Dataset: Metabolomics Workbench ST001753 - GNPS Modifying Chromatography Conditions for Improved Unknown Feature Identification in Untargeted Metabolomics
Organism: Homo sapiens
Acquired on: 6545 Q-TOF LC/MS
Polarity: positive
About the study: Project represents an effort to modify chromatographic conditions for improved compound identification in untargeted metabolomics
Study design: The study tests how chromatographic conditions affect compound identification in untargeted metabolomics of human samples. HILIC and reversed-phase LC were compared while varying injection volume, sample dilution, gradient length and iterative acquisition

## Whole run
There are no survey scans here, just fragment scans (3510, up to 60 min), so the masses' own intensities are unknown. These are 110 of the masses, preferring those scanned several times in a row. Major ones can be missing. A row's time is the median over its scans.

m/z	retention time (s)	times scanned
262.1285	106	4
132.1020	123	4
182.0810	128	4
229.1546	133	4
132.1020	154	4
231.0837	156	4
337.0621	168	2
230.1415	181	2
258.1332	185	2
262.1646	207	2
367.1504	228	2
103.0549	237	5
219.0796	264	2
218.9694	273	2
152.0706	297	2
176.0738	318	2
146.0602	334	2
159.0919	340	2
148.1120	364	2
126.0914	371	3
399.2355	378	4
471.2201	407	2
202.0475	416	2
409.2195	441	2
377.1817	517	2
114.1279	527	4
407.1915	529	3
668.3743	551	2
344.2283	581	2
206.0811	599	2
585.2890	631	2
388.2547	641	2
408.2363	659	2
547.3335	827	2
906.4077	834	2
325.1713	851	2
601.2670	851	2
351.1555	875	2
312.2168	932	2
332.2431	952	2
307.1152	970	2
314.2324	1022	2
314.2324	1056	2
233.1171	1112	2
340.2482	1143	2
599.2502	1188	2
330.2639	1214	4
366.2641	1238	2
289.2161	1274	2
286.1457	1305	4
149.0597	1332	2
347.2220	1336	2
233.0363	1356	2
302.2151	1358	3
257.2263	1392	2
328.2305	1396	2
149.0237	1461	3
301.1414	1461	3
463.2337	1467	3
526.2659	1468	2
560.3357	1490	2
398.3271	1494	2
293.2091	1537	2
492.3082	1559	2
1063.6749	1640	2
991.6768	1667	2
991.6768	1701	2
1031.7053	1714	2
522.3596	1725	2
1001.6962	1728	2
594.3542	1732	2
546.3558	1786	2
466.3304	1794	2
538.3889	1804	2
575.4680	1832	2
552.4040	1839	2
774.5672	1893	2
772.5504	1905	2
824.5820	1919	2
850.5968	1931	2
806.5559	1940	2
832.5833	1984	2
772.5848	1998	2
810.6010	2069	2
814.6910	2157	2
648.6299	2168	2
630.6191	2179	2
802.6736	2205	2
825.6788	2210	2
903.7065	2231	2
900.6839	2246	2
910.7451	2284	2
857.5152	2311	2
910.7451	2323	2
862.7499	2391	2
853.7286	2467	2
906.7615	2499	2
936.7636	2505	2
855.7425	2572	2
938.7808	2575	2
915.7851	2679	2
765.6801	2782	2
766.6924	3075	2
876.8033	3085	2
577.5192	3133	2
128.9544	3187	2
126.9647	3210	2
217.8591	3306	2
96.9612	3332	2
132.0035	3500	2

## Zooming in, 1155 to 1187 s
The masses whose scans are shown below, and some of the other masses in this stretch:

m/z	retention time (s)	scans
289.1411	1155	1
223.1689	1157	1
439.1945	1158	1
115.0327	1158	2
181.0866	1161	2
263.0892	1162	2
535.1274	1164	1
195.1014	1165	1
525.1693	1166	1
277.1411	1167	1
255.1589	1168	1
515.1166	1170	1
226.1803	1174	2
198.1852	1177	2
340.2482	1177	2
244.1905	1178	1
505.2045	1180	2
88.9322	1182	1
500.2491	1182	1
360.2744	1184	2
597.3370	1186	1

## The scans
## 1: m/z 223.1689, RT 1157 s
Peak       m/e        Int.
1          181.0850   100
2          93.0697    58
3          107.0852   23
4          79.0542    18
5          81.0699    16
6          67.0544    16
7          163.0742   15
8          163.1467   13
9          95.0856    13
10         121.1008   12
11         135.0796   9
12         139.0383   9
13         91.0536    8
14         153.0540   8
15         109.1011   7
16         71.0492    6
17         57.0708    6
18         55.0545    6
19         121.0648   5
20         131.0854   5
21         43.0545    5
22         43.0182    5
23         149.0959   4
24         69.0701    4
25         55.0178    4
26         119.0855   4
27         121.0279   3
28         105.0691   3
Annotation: The ion is C14H23O2+. (p = 0.99).
Peaks:
- 43.0182 C2H3O+
- 43.0545 C3H7+
- 55.0545 C4H7+
- 57.0708 C4H9+
- 67.0544 C5H7+
- 71.0492 C4H7O+
- 79.0542 C6H7+
- 81.0699 C6H9+
- 91.0536 C7H7+
- 93.0697 C7H9+
- 95.0856 C7H11+
- 107.0852 C8H11+
- 109.1011 C8H13+
- 121.0648 C8H9O+
- 121.1008 C9H13+
- 135.0796 C9H11O+
- 149.0959 C10H13O+

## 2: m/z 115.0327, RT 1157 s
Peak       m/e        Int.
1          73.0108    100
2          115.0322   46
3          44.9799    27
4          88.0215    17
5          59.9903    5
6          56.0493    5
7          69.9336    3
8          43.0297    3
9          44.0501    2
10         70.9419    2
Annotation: Ion C4H7N2S+, likely [M+H]+ of C4H6N2S; structure open. (p = 1.00).
Peaks:
- 44.9799 CHS+
- 56.0493 C3H6N+
- 59.9903 CH2NS+
- 73.0108 C3H5S+
- 88.0215 C3H6NS+
- 115.0322 precursor
Chance of each structure for C4H6N2S [M+H]+:
- 4-methyl-1,3-thiazol-2-amine, Cc1csc(N)n1 (25%)
- 5-methyl-1,3-thiazol-2-amine, Cc1cnc(N)s1 (14%)
- something else (61%)

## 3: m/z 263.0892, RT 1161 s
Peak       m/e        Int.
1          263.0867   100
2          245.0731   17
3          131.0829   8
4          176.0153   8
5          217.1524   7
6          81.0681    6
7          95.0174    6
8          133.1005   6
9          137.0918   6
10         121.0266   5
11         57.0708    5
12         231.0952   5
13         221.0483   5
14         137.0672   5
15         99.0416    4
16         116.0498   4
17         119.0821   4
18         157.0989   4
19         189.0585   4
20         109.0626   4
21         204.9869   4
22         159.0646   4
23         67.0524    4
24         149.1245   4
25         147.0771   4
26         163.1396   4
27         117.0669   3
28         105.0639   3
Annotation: Best ion formula, uncertain: C12H16NaO5+.

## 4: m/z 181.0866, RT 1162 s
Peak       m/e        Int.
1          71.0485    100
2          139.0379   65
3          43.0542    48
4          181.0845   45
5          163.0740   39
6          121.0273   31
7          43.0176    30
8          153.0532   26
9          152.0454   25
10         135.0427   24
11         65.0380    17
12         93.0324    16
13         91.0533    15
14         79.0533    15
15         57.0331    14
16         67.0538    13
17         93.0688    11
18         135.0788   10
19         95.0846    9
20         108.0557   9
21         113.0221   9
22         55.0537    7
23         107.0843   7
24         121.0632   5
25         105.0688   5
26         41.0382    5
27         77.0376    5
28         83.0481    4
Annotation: Ion C10H13O3+, likely [M+H]+ of C10H12O3; structure open. (p = 0.78).
Peaks:
- 41.0382 C3H5+
- 43.0176 C2H3O+
- 43.0542 C3H7+
- 55.0537 C4H7+
- 57.0331 C3H5O+
- 65.0380 C5H5+
- 67.0538 C5H7+
- 71.0485 C4H7O+
- 77.0376 C6H5+
- 79.0533 C6H7+
- 83.0481 C5H7O+
- 91.0533 C7H7+
- 93.0324 C6H5O+
- 93.0688 C7H9+
- 95.0846 C7H11+
- 105.0688 C8H9+
- 107.0843 C8H11+
- 113.0221 C5H5O3+
- 121.0273 C7H5O2+
- 139.0379 C7H7O3+
- 181.0845 precursor

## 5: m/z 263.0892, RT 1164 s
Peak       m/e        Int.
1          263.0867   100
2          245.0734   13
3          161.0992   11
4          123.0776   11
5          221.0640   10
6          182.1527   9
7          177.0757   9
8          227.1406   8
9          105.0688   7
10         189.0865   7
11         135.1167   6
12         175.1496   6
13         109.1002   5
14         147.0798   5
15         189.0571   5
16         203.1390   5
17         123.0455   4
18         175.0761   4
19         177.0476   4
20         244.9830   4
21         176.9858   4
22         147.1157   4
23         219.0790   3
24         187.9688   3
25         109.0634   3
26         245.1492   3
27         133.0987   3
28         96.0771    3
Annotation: Best ion formula, uncertain: C12H16NaO5+.

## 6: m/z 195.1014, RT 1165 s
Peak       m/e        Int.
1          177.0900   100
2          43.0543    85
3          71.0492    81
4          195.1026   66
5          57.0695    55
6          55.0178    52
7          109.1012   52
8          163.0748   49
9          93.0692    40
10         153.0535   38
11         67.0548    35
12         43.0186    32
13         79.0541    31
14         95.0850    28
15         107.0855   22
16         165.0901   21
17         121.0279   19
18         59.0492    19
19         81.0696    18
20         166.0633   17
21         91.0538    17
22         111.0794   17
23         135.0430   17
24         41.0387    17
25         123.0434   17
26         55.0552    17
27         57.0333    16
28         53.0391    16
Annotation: The ion is C11H15O3+. (p = 1.00).
Peaks:
- 41.0387 C3H5+
- 43.0186 C2H3O+
- 43.0543 C3H7+
- 53.0391 C4H5+
- 55.0178 C3H3O+
- 55.0552 C4H7+
- 57.0333 C3H5O+
- 57.0695 C4H9+
- 59.0492 C3H7O+
- 67.0548 C5H7+
- 71.0492 C4H7O+
- 79.0541 C6H7+
- 81.0696 C6H9+
- 91.0538 C7H7+
- 93.0692 C7H9+
- 95.0850 C7H11+
- 107.0855 C8H11+
- 109.1012 C8H13+
- 111.0794 C7H11O+
- 121.0279 C7H5O2+
- 123.0434 C7H7O2+
- 135.0430 C8H7O2+
- 153.0535 C8H9O3+
- 163.0748 C10H11O2+
- 165.0901 C10H13O2+
- 177.0900 C11H13O2+
- 195.1026 precursor

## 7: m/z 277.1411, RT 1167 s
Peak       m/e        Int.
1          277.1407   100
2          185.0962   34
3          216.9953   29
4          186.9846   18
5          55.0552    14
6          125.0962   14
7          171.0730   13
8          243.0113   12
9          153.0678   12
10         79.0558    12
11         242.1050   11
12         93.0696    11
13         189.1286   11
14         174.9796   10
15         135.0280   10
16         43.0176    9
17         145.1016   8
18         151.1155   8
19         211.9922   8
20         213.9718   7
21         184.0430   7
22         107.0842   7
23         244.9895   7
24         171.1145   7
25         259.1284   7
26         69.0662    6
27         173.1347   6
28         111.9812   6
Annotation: The ion is C14H22NaO4+. This ion alone may not settle the call.

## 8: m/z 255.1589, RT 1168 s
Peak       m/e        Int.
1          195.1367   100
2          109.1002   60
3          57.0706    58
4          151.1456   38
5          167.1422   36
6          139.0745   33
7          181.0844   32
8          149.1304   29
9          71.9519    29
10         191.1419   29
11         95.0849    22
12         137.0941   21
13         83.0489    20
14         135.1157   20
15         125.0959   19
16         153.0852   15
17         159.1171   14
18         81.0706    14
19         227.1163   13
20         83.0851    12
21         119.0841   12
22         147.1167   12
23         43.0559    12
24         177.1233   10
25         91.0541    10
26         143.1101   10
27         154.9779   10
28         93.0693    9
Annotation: Ion C14H23O4+, likely [M+H]+ of C14H22O4; structure open. (p = 0.83).
Peaks:
- 57.0706 C4H9+
- 81.0706 C6H9+
- 83.0489 C5H7O+
- 83.0851 C6H11+
- 91.0541 C7H7+
- 93.0693 C7H9+
- 95.0849 C7H11+
- 109.1002 C8H13+
- 125.0959 C8H13O+
- 135.1157 C10H15+
- 139.0745 C8H11O2+
- 147.1167 C11H15+
- 159.1171 C12H15+
- 167.1422 C11H19O+
- 181.0844 C10H13O3+
- 191.1419 C13H19O+
- 195.1367 C12H19O2+

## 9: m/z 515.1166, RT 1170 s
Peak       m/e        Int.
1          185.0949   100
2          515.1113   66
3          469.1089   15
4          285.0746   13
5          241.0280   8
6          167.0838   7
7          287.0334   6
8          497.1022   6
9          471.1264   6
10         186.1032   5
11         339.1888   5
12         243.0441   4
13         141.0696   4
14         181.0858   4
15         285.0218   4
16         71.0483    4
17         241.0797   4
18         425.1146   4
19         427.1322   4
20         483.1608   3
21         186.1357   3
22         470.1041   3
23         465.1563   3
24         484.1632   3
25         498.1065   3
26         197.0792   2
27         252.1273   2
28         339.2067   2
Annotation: Precursor loses CH2O2 to 469.1089. Ranked ion formulas (unconfirmed): C21H27N2O9S2+ 0.12.

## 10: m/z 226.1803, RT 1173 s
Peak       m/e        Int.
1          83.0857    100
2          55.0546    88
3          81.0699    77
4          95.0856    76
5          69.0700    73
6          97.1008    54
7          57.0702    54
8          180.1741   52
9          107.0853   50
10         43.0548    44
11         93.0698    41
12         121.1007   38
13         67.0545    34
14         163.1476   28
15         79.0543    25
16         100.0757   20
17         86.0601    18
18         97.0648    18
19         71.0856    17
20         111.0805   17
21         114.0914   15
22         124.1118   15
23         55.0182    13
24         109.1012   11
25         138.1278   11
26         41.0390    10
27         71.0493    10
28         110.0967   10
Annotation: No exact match. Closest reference: FA 13:1;O2 ([M+H-H2O]+ 227.1642), shifted by -0.9840 (+HN -O). 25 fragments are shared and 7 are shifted. That gives C13H24NO2+. Suggests O replaced by NH (such as acid to amide). Treat the relationship as a lead only.
Peaks:
- 55.0182 C3H3O+
- 55.0546 C4H7+
- 57.0702 C4H9+
- 67.0545 C5H7+
- 69.0700 C5H9+
- 71.0493 C4H7O+
- 71.0856 C5H11+
- 79.0543 C6H7+
- 81.0699 C6H9+
- 83.0857 C6H11+
- 93.0698 C7H9+
- 95.0856 C7H11+
- 97.0648 C6H9O+
- 97.1008 C7H13+
- 100.0757 C5H10NO+
- 107.0853 C8H11+
- 109.1012 C8H13+
- 110.0967 C7H12N+
- 111.0805 C7H11O+
- 114.0914 C6H12NO+
- 121.1007 C9H13+
- 124.1118 C8H14N+
- 138.1278 C9H16N+
- 163.1476 C12H19+
- 180.1741 C12H22N+

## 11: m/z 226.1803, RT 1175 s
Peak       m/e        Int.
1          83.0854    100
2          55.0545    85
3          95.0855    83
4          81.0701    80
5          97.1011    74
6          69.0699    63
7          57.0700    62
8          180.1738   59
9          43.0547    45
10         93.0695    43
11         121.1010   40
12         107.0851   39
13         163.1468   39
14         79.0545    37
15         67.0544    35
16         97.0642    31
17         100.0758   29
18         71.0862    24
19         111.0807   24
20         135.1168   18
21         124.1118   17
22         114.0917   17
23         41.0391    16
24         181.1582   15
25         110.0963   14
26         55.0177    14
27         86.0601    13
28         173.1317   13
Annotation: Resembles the [M+H-H2O]+ spectrum of FA 13:1;O2 (m/z 227.1642); the precursor differs by +HN -O. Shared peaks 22, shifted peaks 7. That gives C13H24NO2+. Reads as O replaced by NH (such as acid to amide). The link is tentative.
Peaks:
- 55.0177 C3H3O+
- 55.0545 C4H7+
- 57.0700 C4H9+
- 67.0544 C5H7+
- 69.0699 C5H9+
- 71.0862 C5H11+
- 79.0545 C6H7+
- 81.0701 C6H9+
- 83.0854 C6H11+
- 93.0695 C7H9+
- 95.0855 C7H11+
- 97.0642 C6H9O+
- 97.1011 C7H13+
- 100.0758 C5H10NO+
- 107.0851 C8H11+
- 110.0963 C7H12N+
- 111.0807 C7H11O+
- 114.0917 C6H12NO+
- 121.1010 C9H13+
- 124.1118 C8H14N+
- 135.1168 C10H15+
- 163.1468 C12H19+
- 180.1738 C12H22N+
- 181.1582 C12H21O+

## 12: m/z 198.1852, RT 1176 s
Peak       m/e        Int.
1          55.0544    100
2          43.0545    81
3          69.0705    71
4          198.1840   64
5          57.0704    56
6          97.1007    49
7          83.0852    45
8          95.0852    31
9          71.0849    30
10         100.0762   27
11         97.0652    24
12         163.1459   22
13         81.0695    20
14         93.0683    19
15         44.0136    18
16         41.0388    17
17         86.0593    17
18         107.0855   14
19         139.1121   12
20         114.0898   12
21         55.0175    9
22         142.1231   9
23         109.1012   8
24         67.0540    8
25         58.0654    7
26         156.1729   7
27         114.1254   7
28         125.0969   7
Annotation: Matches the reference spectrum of Azacyclotridecan-2-one. Formula C12H23NO, ion [M+H]+, structure O=C1CCCCCCCCCCCN1.
Peaks:
- 41.0388 C3H5+
- 43.0545 C3H7+
- 44.0136 CH2NO+
- 55.0175 C3H3O+
- 55.0544 C4H7+
- 57.0704 C4H9+
- 67.0540 C5H7+
- 69.0705 C5H9+
- 71.0849 C5H11+
- 81.0695 C6H9+
- 83.0852 C6H11+
- 86.0593 C4H8NO+
- 95.0852 C7H11+
- 97.0652 C6H9O+
- 97.1007 C7H13+
- 100.0762 C5H10NO+
- 107.0855 C8H11+
- 198.1840 precursor

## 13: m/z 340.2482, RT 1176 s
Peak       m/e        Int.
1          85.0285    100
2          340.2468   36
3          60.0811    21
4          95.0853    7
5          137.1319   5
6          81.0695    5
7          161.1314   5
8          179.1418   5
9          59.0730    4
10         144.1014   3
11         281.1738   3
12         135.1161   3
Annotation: acylcarnitine; CAR 12:2; C19H33NO4; [M+H]+.
Peaks:
- 60.0811 C3H10N+
- 81.0695 C6H9+
- 85.0285 C4H5O2+
- 95.0853 C7H11+
- 137.1319 C10H17+
- 161.1314 C12H17+
- 179.1418 C12H19O+
- 340.2468 precursor

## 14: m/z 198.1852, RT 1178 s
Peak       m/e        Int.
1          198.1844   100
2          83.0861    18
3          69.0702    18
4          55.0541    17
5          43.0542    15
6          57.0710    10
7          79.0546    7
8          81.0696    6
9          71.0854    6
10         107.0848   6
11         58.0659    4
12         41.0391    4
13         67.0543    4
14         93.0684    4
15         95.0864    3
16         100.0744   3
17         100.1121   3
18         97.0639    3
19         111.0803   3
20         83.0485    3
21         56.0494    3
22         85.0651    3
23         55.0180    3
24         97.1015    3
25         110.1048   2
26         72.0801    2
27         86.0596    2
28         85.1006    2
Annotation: [M+H]+ of C12H23NO, probably Azacyclotridecan-2-one, O=C1CCCCCCCCCCCN1. (p = 0.73).
Peaks:
- 41.0391 C3H5+
- 43.0542 C3H7+
- 55.0180 C3H3O+
- 55.0541 C4H7+
- 56.0494 C3H6N+
- 58.0659 C3H8N+
- 67.0543 C5H7+
- 69.0702 C5H9+
- 71.0854 C5H11+
- 72.0801 C4H10N+
- 79.0546 C6H7+
- 81.0696 C6H9+
- 83.0485 C5H7O+
- 83.0861 C6H11+
- 85.0651 C5H9O+
- 85.1006 C6H13+
- 86.0596 C4H8NO+
- 95.0864 C7H11+
- 97.0639 C6H9O+
- 97.1015 C7H13+
- 100.1121 C6H14N+
- 107.0848 C8H11+
- 111.0803 C7H11O+
- 198.1844 precursor
Chance of each structure for C12H23NO [M+H]+:
- Azacyclotridecan-2-one, O=C1CCCCCCCCCCCN1 (73%)
- something else (27%)

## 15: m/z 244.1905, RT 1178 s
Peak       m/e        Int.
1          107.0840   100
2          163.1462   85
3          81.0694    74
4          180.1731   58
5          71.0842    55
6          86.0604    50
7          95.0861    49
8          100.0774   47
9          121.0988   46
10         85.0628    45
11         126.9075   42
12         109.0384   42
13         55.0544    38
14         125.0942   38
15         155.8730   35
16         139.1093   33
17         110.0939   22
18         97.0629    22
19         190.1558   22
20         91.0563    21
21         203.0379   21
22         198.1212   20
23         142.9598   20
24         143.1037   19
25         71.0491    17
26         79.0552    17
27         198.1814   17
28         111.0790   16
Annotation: The ion is C13H26NO3+. This ion alone may not settle the call. Much of the strong signal is not assigned to this ion.

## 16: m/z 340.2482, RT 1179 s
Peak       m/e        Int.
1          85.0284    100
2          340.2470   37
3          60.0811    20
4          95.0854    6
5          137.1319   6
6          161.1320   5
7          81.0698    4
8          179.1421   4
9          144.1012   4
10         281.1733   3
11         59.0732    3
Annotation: CAR 12:2, C19H33NO4, [M+H]+; acylcarnitine by its class-specific fragments. The chain is known only by its carbons and double bonds.
Peaks:
- 60.0811 C3H10N+
- 81.0698 C6H9+
- 85.0284 C4H5O2+
- 95.0854 C7H11+
- 137.1319 C10H17+
- 161.1320 C12H17+
- 340.2470 precursor

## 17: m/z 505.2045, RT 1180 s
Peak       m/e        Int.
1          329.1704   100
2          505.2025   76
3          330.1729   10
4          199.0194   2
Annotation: Ion C24H34NaO10+, likely [M+Na]+ of C24H34O10; structure open. (p = 0.92).
Peaks:
- 329.1704 C18H26NaO4+
- 505.2025 precursor

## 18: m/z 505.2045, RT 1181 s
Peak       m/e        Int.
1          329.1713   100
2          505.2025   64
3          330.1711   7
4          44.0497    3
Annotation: Ion C24H34NaO10+, likely [M+Na]+ of C24H34O10; structure open. (p = 0.91).
Peaks:
- 329.1713 C18H26NaO4+
- 505.2025 precursor

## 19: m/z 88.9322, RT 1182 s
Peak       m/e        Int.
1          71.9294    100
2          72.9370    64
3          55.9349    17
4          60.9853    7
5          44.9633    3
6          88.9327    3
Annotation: Likely inorganic or metal-containing ion. (p = 0.80)

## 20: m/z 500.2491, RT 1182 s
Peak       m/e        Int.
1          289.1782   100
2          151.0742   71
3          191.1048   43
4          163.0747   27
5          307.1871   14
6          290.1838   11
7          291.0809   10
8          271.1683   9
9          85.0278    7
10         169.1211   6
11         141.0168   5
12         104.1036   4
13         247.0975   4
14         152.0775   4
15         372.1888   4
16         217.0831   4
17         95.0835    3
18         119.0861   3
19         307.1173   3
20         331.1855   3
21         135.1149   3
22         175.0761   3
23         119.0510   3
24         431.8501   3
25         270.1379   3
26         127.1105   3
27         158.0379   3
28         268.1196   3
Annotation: Elutes with scan 17, and together they fit one molecule, C24H34O10, as [M+Na]+ there and [M+NH4]+ here. The ion is then C24H38NO10+.
Peaks:
- 85.0278 C4H5O2+
- 151.0742 C9H11O2+
- 163.0747 C10H11O2+
- 169.1211 C10H17O2+
- 271.1683 C18H23O2+
- 289.1782 C18H25O3+

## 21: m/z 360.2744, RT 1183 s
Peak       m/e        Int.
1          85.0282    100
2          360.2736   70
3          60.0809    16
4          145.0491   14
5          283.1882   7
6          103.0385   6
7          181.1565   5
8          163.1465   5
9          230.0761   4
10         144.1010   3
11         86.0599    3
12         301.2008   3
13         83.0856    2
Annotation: acylcarnitine; CAR 12:0;O; C19H37NO5; [M+H]+. The places of the oxygens and of any double bond are not determined.
Peaks:
- 60.0809 C3H10N+
- 85.0282 C4H5O2+
- 103.0385 C4H7O3+
- 145.0491 C6H9O4+
- 283.1882 C16H27O4+
- 360.2736 precursor

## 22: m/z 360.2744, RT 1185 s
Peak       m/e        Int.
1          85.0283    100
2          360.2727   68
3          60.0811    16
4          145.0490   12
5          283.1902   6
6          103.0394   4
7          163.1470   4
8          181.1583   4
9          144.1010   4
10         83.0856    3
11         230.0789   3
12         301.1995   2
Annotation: Level 3: CAR 12:0;O | C19H37NO5 | [M+H]+.
Peaks:
- 60.0811 C3H10N+
- 85.0283 C4H5O2+
- 103.0394 C4H7O3+
- 145.0490 C6H9O4+
- 163.1470 C12H19+
- 181.1583 C12H21O+
- 283.1902 C16H27O4+
- 360.2727 precursor

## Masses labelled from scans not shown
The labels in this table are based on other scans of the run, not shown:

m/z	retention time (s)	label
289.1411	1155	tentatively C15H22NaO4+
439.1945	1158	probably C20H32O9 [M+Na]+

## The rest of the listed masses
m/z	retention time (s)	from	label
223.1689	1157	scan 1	C14H23O2+
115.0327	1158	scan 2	probably C4H6N2S [M+H]+
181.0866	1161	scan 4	probably C10H12O3 [M+H]+
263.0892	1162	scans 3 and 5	tentatively C12H16NaO5+
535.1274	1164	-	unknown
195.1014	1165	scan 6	C11H15O3+
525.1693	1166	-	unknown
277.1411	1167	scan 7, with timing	probably [M+Na]+ of the molecule that gives 255.1589 (C14H22O4)
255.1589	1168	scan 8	probably C14H22O4 [M+H]+
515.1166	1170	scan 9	unknown
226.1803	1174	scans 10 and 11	C13H24NO2+
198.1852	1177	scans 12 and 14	putatively Azacyclotridecan-2-one, C12H23NO [M+H]+, usually a lab contaminant
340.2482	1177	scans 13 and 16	CAR 12:2, C19H33NO4 [M+H]+
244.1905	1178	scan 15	probably C13H26NO3+ (the spectrum may be mixed)
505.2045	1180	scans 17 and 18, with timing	probably [M+Na]+ of the molecule that gives 500.2491 (C24H34O10)
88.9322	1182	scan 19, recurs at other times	probably an inorganic or metal-containing ion (perhaps background, or a peak's tail)
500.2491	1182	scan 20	probably C24H34O10 [M+NH4]+
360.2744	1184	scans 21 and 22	CAR 12:0;O, C19H37NO5 [M+H]+
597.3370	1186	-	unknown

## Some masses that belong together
- At 1168 s, 2 masses probably come from one molecule, C14H22O4: 255.1589 [M+H]+ and 277.1411 [M+Na]+.
- At 1182 s, 2 masses probably come from one molecule, C24H34O10: 500.2491 [M+NH4]+ and 505.2045 [M+Na]+.